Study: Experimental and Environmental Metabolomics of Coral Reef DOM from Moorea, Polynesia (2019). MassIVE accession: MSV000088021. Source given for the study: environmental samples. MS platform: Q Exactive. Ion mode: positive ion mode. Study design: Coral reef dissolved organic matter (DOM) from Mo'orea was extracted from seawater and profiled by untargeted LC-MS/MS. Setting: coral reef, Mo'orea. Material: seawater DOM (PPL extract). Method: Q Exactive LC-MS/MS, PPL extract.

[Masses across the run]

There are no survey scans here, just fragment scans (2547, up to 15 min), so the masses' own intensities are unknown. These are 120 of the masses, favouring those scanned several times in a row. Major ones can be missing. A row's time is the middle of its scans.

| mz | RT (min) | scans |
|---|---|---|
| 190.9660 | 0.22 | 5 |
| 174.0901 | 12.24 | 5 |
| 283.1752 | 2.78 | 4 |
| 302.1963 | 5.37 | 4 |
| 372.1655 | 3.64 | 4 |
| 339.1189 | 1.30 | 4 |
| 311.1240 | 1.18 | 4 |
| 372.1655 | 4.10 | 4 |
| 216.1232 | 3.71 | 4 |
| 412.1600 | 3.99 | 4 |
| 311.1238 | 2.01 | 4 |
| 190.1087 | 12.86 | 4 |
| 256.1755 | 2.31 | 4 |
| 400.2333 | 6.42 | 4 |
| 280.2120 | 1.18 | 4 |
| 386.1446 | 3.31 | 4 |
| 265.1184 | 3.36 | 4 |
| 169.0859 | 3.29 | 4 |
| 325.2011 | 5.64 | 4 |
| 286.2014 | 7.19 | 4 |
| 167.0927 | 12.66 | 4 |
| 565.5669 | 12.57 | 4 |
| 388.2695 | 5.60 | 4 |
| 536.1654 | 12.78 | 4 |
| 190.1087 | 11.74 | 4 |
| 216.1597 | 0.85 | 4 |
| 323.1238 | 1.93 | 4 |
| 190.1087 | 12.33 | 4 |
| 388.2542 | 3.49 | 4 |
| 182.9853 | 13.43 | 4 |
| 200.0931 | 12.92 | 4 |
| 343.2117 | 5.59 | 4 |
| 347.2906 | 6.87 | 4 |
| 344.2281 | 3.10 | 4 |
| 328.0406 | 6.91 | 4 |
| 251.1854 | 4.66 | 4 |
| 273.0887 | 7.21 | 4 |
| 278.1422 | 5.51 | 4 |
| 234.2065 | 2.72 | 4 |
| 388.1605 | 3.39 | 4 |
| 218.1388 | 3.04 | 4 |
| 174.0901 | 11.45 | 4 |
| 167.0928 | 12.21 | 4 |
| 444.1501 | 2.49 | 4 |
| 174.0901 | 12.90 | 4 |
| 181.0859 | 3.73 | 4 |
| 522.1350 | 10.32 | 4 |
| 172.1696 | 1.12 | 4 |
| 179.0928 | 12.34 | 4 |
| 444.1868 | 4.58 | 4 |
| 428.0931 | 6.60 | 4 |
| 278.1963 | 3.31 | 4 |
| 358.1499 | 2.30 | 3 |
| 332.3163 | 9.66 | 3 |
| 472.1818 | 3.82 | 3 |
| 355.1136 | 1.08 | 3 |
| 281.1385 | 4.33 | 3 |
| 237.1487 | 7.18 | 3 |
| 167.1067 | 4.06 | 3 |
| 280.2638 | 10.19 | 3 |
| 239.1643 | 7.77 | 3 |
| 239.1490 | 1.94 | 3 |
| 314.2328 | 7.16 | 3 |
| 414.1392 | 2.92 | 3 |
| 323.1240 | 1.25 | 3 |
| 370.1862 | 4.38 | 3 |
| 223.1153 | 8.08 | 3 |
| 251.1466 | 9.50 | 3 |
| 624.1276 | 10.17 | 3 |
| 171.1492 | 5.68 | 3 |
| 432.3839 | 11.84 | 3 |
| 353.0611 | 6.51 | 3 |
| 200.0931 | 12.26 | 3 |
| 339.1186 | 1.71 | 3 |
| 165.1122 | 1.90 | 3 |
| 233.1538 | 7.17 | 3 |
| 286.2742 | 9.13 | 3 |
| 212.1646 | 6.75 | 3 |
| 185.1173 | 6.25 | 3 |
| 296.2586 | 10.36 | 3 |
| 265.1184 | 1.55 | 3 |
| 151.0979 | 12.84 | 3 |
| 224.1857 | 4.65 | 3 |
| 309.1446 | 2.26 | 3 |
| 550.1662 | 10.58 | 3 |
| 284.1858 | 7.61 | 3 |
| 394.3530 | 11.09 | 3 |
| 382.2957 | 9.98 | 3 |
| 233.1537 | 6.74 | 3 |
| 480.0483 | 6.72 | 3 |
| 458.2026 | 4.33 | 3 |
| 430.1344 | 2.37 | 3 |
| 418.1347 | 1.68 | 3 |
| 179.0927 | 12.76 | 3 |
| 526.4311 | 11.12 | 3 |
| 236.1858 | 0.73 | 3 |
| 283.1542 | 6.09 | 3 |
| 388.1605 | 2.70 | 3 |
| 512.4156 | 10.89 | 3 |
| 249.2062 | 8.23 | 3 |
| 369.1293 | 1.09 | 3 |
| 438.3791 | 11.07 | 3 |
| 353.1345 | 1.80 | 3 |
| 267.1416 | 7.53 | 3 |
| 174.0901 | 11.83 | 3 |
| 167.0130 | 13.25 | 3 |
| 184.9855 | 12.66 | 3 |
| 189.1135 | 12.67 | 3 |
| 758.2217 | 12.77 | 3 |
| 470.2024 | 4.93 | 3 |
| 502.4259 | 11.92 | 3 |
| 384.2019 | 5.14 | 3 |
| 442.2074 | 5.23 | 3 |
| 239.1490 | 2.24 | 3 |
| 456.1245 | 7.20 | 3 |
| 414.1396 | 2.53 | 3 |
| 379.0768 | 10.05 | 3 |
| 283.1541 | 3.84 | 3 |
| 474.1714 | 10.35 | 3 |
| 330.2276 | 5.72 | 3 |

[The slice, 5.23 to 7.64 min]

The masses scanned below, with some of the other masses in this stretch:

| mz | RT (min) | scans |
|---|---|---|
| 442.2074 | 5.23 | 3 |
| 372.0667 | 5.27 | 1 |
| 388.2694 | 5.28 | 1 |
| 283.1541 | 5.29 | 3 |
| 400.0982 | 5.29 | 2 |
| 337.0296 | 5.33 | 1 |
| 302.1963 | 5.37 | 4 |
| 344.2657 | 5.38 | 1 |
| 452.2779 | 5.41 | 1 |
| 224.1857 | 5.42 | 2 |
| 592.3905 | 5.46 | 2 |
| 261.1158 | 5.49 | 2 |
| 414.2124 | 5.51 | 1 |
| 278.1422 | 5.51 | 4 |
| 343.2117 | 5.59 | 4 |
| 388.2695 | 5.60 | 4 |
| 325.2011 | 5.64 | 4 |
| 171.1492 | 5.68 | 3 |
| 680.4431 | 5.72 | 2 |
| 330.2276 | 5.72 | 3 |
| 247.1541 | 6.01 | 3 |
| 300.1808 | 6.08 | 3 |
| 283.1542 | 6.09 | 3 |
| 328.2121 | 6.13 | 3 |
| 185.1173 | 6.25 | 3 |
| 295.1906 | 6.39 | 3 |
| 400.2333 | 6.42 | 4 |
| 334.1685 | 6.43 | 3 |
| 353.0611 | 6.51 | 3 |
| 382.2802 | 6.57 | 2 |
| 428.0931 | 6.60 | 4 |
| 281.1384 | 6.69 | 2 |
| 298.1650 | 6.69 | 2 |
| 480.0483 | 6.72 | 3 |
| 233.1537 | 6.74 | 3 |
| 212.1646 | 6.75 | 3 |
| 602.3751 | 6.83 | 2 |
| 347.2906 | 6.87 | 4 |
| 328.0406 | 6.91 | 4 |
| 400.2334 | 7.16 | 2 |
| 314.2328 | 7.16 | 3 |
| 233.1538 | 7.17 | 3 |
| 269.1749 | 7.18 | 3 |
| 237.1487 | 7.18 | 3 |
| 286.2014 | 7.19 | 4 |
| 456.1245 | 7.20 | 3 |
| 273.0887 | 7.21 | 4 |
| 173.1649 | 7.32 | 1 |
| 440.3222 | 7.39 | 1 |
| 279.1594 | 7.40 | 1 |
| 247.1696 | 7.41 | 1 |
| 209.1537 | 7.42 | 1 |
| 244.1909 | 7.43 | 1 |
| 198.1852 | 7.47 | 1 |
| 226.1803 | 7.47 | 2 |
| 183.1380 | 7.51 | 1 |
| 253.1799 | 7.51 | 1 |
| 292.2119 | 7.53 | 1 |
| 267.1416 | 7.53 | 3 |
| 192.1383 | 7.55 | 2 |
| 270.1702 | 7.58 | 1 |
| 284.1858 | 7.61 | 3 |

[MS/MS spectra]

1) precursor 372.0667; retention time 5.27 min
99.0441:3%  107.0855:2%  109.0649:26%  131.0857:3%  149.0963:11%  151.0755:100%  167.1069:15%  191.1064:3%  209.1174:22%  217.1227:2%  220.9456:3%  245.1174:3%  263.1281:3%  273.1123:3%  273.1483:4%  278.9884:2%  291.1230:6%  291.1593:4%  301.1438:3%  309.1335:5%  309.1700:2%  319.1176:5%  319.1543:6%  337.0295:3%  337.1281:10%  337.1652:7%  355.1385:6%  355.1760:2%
Assigned product ions: 209.1174 C12H17O3+, 167.1069 C10H15O2+, 151.0755 C9H11O2+, 109.0649 C7H9O+. Tentative composition C16H19ClNO5S+. Confidence 0.53.

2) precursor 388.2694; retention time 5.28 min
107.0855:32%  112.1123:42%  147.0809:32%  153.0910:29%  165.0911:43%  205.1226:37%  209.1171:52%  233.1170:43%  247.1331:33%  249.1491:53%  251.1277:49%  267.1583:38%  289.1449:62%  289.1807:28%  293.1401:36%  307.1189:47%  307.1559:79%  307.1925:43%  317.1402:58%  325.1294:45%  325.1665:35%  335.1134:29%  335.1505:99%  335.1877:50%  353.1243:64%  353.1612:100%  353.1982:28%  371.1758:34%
Tentative composition C20H38NO6+. This scan alone may not settle the call.

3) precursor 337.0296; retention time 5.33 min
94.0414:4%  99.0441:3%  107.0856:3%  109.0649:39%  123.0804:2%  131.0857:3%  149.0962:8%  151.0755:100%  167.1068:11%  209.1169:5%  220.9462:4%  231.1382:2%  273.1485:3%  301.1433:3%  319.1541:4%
Low-mass fragments fit 109.0649 C7H9O+.

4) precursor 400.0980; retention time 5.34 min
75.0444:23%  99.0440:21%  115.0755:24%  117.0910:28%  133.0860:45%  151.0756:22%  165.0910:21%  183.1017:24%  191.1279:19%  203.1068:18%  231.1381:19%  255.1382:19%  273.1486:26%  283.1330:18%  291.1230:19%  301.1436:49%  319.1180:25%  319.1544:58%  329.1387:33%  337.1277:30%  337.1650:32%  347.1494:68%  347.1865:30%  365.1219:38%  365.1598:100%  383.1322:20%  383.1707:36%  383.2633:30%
Low-mass fragments fit 151.0756 C9H11O2+, 133.0860 C6H13O3+, 117.0910 C6H13O2+, 115.0755 C6H11O2+, 75.0444 C3H7O2+. Commonly read as 133.0860 (polyethylene glycol unit), though other structures fit.

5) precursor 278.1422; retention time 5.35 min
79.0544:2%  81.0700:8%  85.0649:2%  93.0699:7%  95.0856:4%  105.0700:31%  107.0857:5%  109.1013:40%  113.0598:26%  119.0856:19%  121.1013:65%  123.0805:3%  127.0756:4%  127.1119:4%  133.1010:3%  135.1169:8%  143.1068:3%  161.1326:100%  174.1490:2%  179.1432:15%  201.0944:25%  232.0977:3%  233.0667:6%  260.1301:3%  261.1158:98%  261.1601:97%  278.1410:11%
Mass differences fit NH3 to 261.1158. Fragment formulas: 261.1158 C12H21O4S+, 201.0944 C10H17O2S+, 121.1013 C9H13+, 113.0598 C6H9O2+, 109.1013 C8H13+, 105.0700 C8H9+. Likely formula C12H20O4S ([M+NH4]+, ion C12H24NO4S+). Confidence 0.85.

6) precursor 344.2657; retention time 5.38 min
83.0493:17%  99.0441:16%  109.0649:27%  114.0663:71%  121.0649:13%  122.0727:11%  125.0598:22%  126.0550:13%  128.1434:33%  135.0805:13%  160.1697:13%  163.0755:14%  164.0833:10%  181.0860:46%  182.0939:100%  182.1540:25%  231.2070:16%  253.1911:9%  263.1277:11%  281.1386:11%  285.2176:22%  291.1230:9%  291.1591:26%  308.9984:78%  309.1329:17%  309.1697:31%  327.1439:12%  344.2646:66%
Low-mass fragments fit 128.1434 C8H18N+, 125.0598 C7H9O2+, 114.0663 C4H8N3O+, 109.0649 C7H9O+, 83.0493 C5H7O+.

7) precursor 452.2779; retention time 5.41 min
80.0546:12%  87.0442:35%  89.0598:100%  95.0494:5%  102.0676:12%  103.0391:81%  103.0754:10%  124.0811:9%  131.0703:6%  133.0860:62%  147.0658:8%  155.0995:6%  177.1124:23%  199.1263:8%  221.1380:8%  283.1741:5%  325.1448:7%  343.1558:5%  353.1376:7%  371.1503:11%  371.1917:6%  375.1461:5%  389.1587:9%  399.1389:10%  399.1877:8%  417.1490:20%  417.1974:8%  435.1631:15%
Low-mass fragments fit 133.0860 C6H13O3+, 103.0754 C5H11O2+, 103.0391 C4H7O3+, 89.0598 C4H9O2+, 87.0442 C4H7O2+. Commonly read as 133.0860 (polyethylene glycol unit), 89.0598 (polyethylene glycol unit), though other structures fit. Formula candidates: C21H43NO7P+ 0.32.

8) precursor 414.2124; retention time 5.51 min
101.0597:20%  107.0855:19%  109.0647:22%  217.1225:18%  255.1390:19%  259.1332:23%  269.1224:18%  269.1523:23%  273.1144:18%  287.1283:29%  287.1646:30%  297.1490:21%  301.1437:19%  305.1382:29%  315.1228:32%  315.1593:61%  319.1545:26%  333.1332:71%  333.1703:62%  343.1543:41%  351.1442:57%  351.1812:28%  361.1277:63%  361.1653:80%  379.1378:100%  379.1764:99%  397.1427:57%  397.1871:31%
Mass differences fit NH3 to 397.1871, H2O + NH3 to 379.1764. Fragments: 379.1764 C20H27O7+, 361.1653 C20H25O6+, 333.1703 C19H25O5+, 333.1332 C18H21O6+. Likely formula C20H28O8 ([M+NH4]+, ion C20H32NO8+). Confidence 0.95.

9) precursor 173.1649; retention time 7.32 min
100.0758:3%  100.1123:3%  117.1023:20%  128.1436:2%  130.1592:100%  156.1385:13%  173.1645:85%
Fragment formulas: 156.1385 C9H18NO+, 130.1592 C8H20N+, 117.1023 C5H13N2O+. Likely formula C9H20N2O ([M+H]+, ion C9H21N2O+). Confidence 0.99.
Structure candidates for C9H20N2O [M+H]+, most likely first: 1,1-dibutylurea, CCCCN(CCCC)C(N)=O (46%) | none of these (54%)

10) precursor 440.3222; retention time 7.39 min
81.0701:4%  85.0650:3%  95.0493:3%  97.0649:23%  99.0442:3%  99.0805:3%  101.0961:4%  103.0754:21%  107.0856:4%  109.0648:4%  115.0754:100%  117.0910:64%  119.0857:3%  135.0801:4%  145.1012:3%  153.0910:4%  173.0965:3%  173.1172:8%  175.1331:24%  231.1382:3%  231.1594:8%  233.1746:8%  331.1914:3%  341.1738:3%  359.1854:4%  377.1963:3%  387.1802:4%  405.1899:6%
Assigned product ions: 175.1331 C9H19O3+, 173.1172 C9H17O3+, 117.0910 C6H13O2+, 115.0754 C6H11O2+, 103.0754 C5H11O2+, 97.0649 C6H9O+. Likely formula C21H42O8 ([M+NH4]+, ion C21H46NO8+). Confidence 0.93.

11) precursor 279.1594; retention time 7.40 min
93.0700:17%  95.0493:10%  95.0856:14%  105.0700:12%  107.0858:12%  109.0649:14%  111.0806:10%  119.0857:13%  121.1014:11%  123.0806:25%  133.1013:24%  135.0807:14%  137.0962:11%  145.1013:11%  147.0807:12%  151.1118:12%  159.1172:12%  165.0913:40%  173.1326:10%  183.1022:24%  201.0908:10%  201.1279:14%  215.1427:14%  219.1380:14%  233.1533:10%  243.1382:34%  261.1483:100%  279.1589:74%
Assigned ions: 261.1483 C16H21O3+, 243.1382 C16H19O2+, 183.1022 C10H15O3+, 165.0913 C10H13O2+, 133.1013 C10H13+, 123.0806 C8H11O+. Likely formula C16H22O4 ([M+H]+, ion C16H23O4+). Confidence 0.78.

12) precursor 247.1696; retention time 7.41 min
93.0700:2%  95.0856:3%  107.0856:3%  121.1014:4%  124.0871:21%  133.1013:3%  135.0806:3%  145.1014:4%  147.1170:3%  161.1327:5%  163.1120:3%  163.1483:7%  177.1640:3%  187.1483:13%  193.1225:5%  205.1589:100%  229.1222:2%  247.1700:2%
Peaks explained: 205.1589 C14H21O+, 187.1483 C14H19+, 163.1483 C12H19+. Ion formula C16H23O2+; adduct and structure open. Confidence 1.00.

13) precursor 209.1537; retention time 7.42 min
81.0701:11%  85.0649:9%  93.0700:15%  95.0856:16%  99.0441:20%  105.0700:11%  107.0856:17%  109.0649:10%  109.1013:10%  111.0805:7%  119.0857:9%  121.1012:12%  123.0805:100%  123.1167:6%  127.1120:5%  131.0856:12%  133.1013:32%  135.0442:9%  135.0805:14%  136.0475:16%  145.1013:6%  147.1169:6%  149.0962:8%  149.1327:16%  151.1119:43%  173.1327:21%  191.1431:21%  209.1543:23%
Assigned product ions: 191.1431 C13H19O+, 173.1327 C13H17+, 151.1119 C10H15O+, 133.1013 C10H13+, 123.0805 C8H11O+, 99.0441 C5H7O2+. Ion formula C13H21O2+; adduct and structure open. Confidence 1.00.

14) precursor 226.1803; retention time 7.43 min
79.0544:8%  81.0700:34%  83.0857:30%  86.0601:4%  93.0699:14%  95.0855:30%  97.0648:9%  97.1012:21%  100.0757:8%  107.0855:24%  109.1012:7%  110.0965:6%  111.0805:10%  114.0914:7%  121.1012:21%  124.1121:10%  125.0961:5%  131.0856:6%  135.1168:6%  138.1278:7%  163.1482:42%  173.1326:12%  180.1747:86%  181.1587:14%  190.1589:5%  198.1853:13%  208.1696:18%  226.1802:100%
Peaks explained: 180.1747 C12H22N+, 163.1482 C12H19+, 107.0855 C8H11+, 95.0855 C7H11+, 83.0857 C6H11+, 81.0700 C6H9+. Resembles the [M+H-H2O]+ spectrum of Brassylic acid (O=C(O)CCCCCCCCCCCC(=O)O, m/z 227.1642); the precursor differs by +HN -O. 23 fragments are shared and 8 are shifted. That gives C13H24NO2+. Most simply O replaced by NH (such as acid to amide), position undetermined. Treat the relationship as a lead only.

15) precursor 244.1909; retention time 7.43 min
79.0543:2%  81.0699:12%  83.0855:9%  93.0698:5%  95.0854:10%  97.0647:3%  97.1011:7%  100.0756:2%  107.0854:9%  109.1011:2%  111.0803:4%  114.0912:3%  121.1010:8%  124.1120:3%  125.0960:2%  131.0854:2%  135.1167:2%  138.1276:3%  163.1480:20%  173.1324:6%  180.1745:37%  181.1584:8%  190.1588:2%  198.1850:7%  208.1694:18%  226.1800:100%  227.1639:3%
Peaks explained: 226.1800 C13H24NO2+, 208.1694 C13H22NO+, 180.1745 C12H22N+, 163.1480 C12H19+. Likely formula C13H25NO3 ([M+H]+, ion C13H26NO3+). Confidence 0.99.
Structure candidates for C13H25NO3 [M+H]+, most likely first: 13-amino-13-oxotridecanoic acid, NC(=O)CCCCCCCCCCCC(=O)O (in silico) (21%) | none of these (79%)

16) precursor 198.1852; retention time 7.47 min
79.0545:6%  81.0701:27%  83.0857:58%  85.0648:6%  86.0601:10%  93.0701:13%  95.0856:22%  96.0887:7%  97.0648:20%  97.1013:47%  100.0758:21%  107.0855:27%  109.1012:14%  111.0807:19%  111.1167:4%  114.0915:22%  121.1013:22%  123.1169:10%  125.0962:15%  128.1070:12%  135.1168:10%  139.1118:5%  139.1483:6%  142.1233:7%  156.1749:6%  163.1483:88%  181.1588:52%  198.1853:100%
Fragments: 163.1483 C12H19+, 83.0857 C6H11+. Ion formula C12H24NO+; adduct and structure open. Confidence 1.00.

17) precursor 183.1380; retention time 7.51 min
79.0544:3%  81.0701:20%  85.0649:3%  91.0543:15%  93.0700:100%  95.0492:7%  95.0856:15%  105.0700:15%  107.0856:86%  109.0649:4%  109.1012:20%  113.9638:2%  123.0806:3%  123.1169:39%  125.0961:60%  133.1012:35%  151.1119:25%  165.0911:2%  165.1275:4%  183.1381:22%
Ion formula C11H19O2+; adduct and structure open. Confidence 1.00.

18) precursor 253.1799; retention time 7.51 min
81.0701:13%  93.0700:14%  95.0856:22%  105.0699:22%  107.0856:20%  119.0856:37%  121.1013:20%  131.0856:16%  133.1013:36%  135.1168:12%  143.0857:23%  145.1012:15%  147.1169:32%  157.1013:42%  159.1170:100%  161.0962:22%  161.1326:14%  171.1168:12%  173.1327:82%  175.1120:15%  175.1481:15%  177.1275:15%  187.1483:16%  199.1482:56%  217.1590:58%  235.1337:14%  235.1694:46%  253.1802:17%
Fragments: 217.1590 C15H21O+, 173.1327 C13H17+, 159.1170 C12H15+. Likely formula C15H24O3 ([M+H]+, ion C15H25O3+). Confidence 0.84.

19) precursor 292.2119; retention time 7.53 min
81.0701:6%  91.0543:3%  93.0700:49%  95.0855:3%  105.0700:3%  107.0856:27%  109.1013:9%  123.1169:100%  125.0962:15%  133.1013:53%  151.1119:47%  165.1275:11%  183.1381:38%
Fragment formulas: 151.1119 C10H15O+, 133.1013 C10H13+, 123.1169 C9H15+, 93.0700 C7H9+. Ion formula C14H30NO5+; adduct and structure open. Confidence 0.96.

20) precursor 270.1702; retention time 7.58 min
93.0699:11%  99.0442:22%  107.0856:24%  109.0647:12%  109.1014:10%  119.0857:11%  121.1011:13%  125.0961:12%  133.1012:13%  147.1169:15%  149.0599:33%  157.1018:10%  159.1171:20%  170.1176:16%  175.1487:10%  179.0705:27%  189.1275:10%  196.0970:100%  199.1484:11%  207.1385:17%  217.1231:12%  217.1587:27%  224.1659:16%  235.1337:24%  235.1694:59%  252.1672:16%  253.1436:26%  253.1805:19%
Assigned ions: 253.1436 C14H21O4+, 196.0970 C10H14NO3+. Ion formula C14H24NO4+; adduct and structure open. Confidence 0.95.

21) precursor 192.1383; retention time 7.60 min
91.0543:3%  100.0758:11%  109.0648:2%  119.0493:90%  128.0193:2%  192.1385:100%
Peaks explained: 119.0493 C8H7O+, 100.0758 C5H10NO+. Best structure, with high confidence: DEET, CCN(CC)C(=O)c1cccc(C)c1 (C12H17NO, [M+H]+). Confidence 0.94.
Structure candidates for C12H17NO [M+H]+, most likely first: DEET, CCN(CC)C(=O)c1cccc(C)c1 (94%) | none of these (6%)

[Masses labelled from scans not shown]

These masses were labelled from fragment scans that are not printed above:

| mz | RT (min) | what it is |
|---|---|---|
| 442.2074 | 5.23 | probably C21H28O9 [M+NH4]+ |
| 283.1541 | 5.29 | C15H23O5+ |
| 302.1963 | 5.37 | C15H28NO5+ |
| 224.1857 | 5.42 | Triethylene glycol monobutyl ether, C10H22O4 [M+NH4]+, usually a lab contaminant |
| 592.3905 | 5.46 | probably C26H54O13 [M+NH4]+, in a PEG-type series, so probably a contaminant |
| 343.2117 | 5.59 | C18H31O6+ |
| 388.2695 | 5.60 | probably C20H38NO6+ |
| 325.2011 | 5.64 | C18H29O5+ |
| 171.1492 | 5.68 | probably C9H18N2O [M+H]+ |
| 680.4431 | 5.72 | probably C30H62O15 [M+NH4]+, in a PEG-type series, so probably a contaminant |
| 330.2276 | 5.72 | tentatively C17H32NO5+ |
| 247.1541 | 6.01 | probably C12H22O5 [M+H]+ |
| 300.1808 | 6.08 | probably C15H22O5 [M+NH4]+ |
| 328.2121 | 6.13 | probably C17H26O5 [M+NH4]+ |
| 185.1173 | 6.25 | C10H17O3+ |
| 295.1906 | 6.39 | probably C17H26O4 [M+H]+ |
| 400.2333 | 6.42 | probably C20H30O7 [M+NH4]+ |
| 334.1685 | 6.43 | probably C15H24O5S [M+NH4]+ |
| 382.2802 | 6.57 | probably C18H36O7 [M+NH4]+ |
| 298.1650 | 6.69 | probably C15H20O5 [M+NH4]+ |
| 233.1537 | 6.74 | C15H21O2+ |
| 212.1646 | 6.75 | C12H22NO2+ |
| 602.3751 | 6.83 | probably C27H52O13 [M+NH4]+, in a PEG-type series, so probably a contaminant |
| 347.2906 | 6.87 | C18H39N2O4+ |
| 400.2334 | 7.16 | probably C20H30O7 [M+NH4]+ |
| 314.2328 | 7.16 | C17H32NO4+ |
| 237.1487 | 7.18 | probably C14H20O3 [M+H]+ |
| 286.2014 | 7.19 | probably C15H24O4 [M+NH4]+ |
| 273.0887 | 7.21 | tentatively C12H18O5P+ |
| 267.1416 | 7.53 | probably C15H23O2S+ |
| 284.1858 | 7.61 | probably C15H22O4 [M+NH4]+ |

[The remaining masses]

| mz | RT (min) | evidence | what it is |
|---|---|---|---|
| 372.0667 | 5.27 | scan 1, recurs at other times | tentatively C16H19ClNO5S+ (perhaps background, or a peak's tail) |
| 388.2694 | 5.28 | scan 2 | tentatively C20H38NO6+ |
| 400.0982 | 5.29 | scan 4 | unknown |
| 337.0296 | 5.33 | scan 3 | unknown |
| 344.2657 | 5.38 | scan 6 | unknown |
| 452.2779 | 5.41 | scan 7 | unknown |
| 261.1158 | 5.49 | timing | probably [M+H]+ of the molecule that gives 278.1422 (C12H20O4S) |
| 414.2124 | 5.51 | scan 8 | probably C20H28O8 [M+NH4]+ |
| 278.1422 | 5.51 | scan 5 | probably C12H20O4S [M+NH4]+ |
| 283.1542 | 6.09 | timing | probably [M+H]+ of the molecule that gives 300.1808 (C15H22O5) |
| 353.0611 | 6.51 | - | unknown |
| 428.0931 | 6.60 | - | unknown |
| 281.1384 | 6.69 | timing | probably [M+H]+ of the molecule that gives 298.1650 (C15H20O5) |
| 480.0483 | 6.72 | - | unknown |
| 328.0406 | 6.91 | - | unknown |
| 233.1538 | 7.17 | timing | probably [M+H-2H2O]+ of the molecule that gives 286.2014 (C15H24O4) |
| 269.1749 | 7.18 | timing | probably [M+H]+ of the molecule that gives 286.2014 (C15H24O4) |
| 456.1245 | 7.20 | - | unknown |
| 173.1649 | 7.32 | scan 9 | probably C9H20N2O [M+H]+ |
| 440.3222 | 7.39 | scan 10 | probably C21H42O8 [M+NH4]+ |
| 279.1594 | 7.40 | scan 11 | probably C16H22O4 [M+H]+ |
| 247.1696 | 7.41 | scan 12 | C16H23O2+ |
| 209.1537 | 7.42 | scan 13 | C13H21O2+ |
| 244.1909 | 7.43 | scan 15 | probably C13H25NO3 [M+H]+ |
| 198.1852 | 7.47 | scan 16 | C12H24NO+ |
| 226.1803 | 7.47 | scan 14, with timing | probably [M+H-H2O]+ of the molecule that gives 244.1909 (C13H25NO3) |
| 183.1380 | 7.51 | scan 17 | C11H19O2+ |
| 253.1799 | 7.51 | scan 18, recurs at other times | probably C15H24O3 [M+H]+ (perhaps background, or a peak's tail) |
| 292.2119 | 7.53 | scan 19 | C14H30NO5+ |
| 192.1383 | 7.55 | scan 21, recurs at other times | DEET, C12H17NO [M+H]+ (perhaps background, or a peak's tail) |
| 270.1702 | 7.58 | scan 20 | C14H24NO4+ |

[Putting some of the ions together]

- At 5.51 min, 2 masses probably come from one molecule, C12H20O4S: 278.1422 [M+NH4]+ and 261.1158 [M+H]+.
- At 6.08 min, 2 masses probably come from one molecule, C15H22O5: 300.1808 [M+NH4]+ and 283.1542 [M+H]+.
- At 6.69 min, 2 masses probably come from one molecule, C15H20O5: 298.1650 [M+NH4]+ and 281.1384 [M+H]+.
- At 7.19 min, 3 masses probably come from one molecule, C15H24O4: 286.2014 [M+NH4]+, 269.1749 [M+H]+ and 233.1538 [M+H-2H2O]+.
- At 7.43 min, 2 masses probably come from one molecule, C13H25NO3: 244.1909 [M+H]+ and 226.1803 [M+H-H2O]+.